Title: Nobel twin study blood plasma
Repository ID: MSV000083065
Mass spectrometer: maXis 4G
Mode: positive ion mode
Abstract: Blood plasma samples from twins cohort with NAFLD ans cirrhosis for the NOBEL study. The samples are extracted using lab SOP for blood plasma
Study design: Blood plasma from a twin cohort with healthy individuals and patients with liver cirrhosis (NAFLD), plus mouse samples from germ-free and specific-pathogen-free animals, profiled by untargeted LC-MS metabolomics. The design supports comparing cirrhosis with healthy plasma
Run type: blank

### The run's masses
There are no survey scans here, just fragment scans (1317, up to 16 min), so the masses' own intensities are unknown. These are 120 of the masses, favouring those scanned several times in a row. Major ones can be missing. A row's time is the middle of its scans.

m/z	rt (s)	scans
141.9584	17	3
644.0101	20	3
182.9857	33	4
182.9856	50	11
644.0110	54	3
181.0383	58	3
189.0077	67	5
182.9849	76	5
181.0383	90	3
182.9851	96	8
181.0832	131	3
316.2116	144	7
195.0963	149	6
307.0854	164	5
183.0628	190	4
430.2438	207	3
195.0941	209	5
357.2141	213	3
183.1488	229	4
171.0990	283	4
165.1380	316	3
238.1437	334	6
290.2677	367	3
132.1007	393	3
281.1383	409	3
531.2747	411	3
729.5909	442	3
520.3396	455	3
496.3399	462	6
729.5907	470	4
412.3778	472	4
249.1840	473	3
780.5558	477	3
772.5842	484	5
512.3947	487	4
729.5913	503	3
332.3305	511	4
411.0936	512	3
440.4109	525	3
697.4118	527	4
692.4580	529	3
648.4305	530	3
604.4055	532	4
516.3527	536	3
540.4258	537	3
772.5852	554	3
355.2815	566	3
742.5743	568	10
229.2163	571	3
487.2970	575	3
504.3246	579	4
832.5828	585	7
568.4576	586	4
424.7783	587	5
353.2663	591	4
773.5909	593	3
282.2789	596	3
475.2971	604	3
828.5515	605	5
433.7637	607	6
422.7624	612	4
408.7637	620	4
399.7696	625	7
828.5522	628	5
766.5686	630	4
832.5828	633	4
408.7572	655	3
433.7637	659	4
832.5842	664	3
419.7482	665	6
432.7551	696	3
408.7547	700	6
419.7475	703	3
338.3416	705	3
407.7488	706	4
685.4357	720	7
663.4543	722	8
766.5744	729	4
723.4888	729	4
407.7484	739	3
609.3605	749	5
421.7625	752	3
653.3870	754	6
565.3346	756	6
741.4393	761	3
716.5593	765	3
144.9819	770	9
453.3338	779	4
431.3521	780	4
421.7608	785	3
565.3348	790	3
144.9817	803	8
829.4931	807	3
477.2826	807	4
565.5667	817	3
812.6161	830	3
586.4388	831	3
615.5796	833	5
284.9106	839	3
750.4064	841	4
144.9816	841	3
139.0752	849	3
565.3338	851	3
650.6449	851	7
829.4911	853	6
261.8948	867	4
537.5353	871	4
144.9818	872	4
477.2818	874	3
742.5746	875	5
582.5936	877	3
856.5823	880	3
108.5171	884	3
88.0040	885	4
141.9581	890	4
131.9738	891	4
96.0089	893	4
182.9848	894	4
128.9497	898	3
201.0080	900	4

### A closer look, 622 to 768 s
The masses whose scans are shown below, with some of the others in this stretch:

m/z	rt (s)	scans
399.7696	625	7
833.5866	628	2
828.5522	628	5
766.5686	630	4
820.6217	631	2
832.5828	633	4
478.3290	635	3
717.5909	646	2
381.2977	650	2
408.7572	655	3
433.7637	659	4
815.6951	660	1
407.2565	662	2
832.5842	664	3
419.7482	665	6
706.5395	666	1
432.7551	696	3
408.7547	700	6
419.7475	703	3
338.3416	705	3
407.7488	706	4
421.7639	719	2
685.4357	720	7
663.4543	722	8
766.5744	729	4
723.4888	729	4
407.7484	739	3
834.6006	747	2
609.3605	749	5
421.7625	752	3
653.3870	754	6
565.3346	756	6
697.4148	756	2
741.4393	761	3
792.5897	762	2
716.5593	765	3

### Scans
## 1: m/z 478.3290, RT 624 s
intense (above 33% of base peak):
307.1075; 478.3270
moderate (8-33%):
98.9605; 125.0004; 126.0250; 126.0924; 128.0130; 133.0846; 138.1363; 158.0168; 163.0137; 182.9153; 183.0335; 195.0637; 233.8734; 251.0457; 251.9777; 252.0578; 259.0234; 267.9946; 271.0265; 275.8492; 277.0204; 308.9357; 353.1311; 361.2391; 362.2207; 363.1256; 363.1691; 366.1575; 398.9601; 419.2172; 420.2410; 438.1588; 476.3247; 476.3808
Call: Tentative composition C24H49NO6P+. This scan alone may not settle the call. Much of the strong signal is not assigned to this ion.

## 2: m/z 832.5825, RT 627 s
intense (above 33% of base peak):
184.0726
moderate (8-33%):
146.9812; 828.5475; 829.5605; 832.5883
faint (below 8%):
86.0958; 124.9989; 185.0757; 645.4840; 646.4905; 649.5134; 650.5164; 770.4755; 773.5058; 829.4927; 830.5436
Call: Likely formula C48H82NO8P ([M+H]+, ion C48H83NO8P+).
Peak formulas, by exact mass: 832.5883 = C48H83NO8P+ (precursor); 773.5058 = C45H74O8P+; 649.5134 = C36H74O7P+; 645.4840 = C36H70O7P+; 124.9989 = C2H6O4P+; 86.0958 = C5H12N+

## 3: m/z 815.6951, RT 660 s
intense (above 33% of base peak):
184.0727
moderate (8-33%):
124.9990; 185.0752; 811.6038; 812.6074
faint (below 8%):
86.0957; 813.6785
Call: Likely the lipid SM 42:2;O2 (C47H93N2O6P, [M+H]+). What was isolated is the M+2 isotope of that ion.

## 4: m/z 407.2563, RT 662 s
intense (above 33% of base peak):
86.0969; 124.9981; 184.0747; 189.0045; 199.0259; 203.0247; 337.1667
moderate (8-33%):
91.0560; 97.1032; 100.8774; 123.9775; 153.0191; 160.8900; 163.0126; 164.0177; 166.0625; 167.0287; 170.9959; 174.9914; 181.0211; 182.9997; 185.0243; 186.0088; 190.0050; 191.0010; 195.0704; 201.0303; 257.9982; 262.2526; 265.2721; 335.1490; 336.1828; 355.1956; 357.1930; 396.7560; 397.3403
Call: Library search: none. Formula: undetermined.

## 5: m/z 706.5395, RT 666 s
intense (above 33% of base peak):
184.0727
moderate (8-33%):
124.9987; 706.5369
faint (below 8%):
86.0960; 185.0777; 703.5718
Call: Level 3: PC 30:0 | C38H76NO8P | [M+H]+.
Peak formulas, by exact mass: 706.5369 = C38H77NO8P+ (precursor); 124.9987 = C2H6O4P+; 86.0960 = C5H12N+

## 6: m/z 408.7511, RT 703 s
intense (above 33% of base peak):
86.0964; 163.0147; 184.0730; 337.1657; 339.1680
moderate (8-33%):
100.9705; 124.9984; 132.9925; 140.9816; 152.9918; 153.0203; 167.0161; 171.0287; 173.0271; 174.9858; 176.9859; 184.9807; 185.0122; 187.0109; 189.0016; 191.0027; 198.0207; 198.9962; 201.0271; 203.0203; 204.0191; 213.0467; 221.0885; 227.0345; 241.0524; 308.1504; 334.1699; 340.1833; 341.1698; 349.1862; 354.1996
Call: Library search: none. Formula: undetermined.

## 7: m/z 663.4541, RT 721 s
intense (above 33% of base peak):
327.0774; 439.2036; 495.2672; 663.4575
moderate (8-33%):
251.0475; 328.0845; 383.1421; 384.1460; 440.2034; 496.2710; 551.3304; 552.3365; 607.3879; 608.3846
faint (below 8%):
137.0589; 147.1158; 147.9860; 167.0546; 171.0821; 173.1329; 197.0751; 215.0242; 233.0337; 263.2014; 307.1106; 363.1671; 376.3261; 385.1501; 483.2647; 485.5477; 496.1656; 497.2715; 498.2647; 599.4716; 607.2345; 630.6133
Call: Tentative: Tris(2,4-di-tert-butylphenyl)phosphate (C42H63O4P, [M+H]+), CC(C)(C)c1ccc(OP(=O)(Oc2ccc(C(C)(C)C)cc2C(C)(C)C)Oc2ccc(C(C)(C)C)cc2C(C)(C)C)c(C(C)(C)C)c1, or a close isomer.
Peak formulas, by exact mass: 663.4575 = C42H64O4P+ (precursor); 607.3879 = C38H56O4P+; 495.2672 = C30H40O4P+; 439.2036 = C26H32O4P+; 384.1460 = C22H25O4P+•; 328.0845 = C18H17O4P+•; 327.0774 = C18H16O4P+

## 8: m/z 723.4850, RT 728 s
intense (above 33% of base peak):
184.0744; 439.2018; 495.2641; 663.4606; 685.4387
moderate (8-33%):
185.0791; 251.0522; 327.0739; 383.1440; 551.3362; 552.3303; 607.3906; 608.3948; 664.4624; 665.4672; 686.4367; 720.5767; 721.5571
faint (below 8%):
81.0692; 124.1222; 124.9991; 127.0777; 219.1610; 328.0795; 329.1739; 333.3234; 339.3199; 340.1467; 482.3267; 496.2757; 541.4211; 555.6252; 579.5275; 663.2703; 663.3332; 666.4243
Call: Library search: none. Formula: undetermined. Neutral losses: C2H4O2 to 663.4606.

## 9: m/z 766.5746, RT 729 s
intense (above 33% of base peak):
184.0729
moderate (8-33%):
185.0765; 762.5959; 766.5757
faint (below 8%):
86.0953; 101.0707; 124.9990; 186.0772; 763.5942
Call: Level 3: PC O-36:5 | C44H80NO7P | [M+H]+.
Peak formulas, by exact mass: 766.5757 = C44H81NO7P+ (precursor); 124.9990 = C2H6O4P+; 86.0953 = C5H12N+

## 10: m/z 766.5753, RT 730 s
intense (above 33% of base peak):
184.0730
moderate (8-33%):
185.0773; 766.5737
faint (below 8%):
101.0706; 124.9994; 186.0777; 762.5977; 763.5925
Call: Level 3: PC O-36:5 | C44H80NO7P | [M+H]+.
Peak formulas, by exact mass: 766.5737 = C44H81NO7P+ (precursor); 124.9994 = C2H6O4P+

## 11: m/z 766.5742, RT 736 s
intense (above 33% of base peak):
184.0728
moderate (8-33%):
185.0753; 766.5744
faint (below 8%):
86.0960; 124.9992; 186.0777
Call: [M+H]+ of PC O-36:5, C44H80NO7P (rule-based lipid annotation).
Peak formulas, by exact mass: 766.5744 = C44H81NO7P+ (precursor); 124.9992 = C2H6O4P+

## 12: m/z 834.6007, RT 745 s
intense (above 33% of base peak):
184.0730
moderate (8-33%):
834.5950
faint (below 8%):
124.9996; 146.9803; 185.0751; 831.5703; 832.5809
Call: [M+H]+ of PC 40:6, C48H84NO8P.
Peak formulas, by exact mass: 834.5950 = C48H85NO8P+ (precursor); 124.9996 = C2H6O4P+

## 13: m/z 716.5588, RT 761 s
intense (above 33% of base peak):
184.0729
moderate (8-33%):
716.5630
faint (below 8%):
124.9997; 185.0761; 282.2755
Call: [M+H]+ of PC O-32:2, C40H78NO7P (rule-based lipid annotation).
Peak formulas, by exact mass: 716.5630 = C40H79NO7P+ (precursor); 124.9997 = C2H6O4P+

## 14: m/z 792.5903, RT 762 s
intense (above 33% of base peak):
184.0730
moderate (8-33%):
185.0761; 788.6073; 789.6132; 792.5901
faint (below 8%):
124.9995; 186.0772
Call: ether phosphatidylcholine; PC O-38:6; C46H82NO7P; [M+H]+. Sum composition; the individual chains are not resolved.
Peak formulas, by exact mass: 792.5901 = C46H83NO7P+ (precursor); 124.9995 = C2H6O4P+

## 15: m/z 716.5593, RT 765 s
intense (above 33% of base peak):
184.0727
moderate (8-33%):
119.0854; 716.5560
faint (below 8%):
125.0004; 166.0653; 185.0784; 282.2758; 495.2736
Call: [M+H]+ of PC O-32:2, C40H78NO7P (rule-based lipid annotation).
Peak formulas, by exact mass: 716.5560 = C40H79NO7P+ (precursor); 125.0004 = C2H6O4P+; 119.0854 = C9H11+

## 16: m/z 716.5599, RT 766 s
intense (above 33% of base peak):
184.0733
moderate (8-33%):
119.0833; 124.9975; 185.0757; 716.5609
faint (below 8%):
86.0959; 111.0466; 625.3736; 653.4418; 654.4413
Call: [M+H]+ of PC O-32:2, C40H78NO7P (rule-based lipid annotation). Only the total of carbons and double bonds is known.
Peak formulas, by exact mass: 716.5609 = C40H79NO7P+ (precursor); 86.0959 = C5H12N+

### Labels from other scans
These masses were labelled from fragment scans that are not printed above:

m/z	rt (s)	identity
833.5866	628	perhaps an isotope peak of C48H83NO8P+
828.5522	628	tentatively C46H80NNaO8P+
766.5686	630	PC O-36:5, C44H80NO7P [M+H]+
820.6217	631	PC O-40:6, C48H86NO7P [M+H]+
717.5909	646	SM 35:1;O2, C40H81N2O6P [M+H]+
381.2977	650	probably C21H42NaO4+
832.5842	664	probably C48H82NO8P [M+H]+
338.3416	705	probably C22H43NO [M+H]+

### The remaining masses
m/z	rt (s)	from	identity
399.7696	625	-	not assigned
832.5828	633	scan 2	probably C48H82NO8P [M+H]+
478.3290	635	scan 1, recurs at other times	tentatively C24H49NO6P+ (the spectrum may be mixed) (perhaps background, or a peak's tail)
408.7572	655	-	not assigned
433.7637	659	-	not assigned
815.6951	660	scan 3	perhaps an isotope peak of C47H94N2O6P+
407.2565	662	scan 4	not assigned
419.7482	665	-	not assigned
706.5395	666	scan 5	PC 30:0, C38H76NO8P [M+H]+
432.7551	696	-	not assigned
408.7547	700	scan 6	not assigned
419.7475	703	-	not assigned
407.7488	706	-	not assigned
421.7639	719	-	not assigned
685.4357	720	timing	probably [M+Na]+ of the molecule that gives 663.4543 (tentatively Tris(2,4-di-tert-butylphenyl)phosphate or an isomer), usually a lab contaminant
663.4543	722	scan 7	tentatively Tris(2,4-di-tert-butylphenyl)phosphate or an isomer, C42H63O4P [M+H]+, usually a lab contaminant
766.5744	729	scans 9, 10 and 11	PC O-36:5, C44H80NO7P [M+H]+
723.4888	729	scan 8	not assigned
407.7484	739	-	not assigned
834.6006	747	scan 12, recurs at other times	PC 40:6, C48H84NO8P [M+H]+ (perhaps background, or a peak's tail)
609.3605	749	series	probably an ethoxylated polymer, in a series 44.026 Da apart in neutral mass
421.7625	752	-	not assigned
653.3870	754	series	probably an ethoxylated polymer, in a series 44.026 Da apart in neutral mass
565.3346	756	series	probably an ethoxylated polymer, in a series 44.026 Da apart in neutral mass
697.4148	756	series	probably an ethoxylated polymer, in a series 44.026 Da apart in neutral mass
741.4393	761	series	probably an ethoxylated polymer, in a series 44.026 Da apart in neutral mass
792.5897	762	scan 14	PC O-38:6, C46H82NO7P [M+H]+
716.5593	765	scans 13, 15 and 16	PC O-32:2, C40H78NO7P [M+H]+

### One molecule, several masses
- At 722 s, 2 masses probably come from one molecule, tentatively Tris(2,4-di-tert-butylphenyl)phosphate or an isomer (C42H63O4P), usually a lab contaminant: 663.4543 [M+H]+ and 685.4357 [M+Na]+.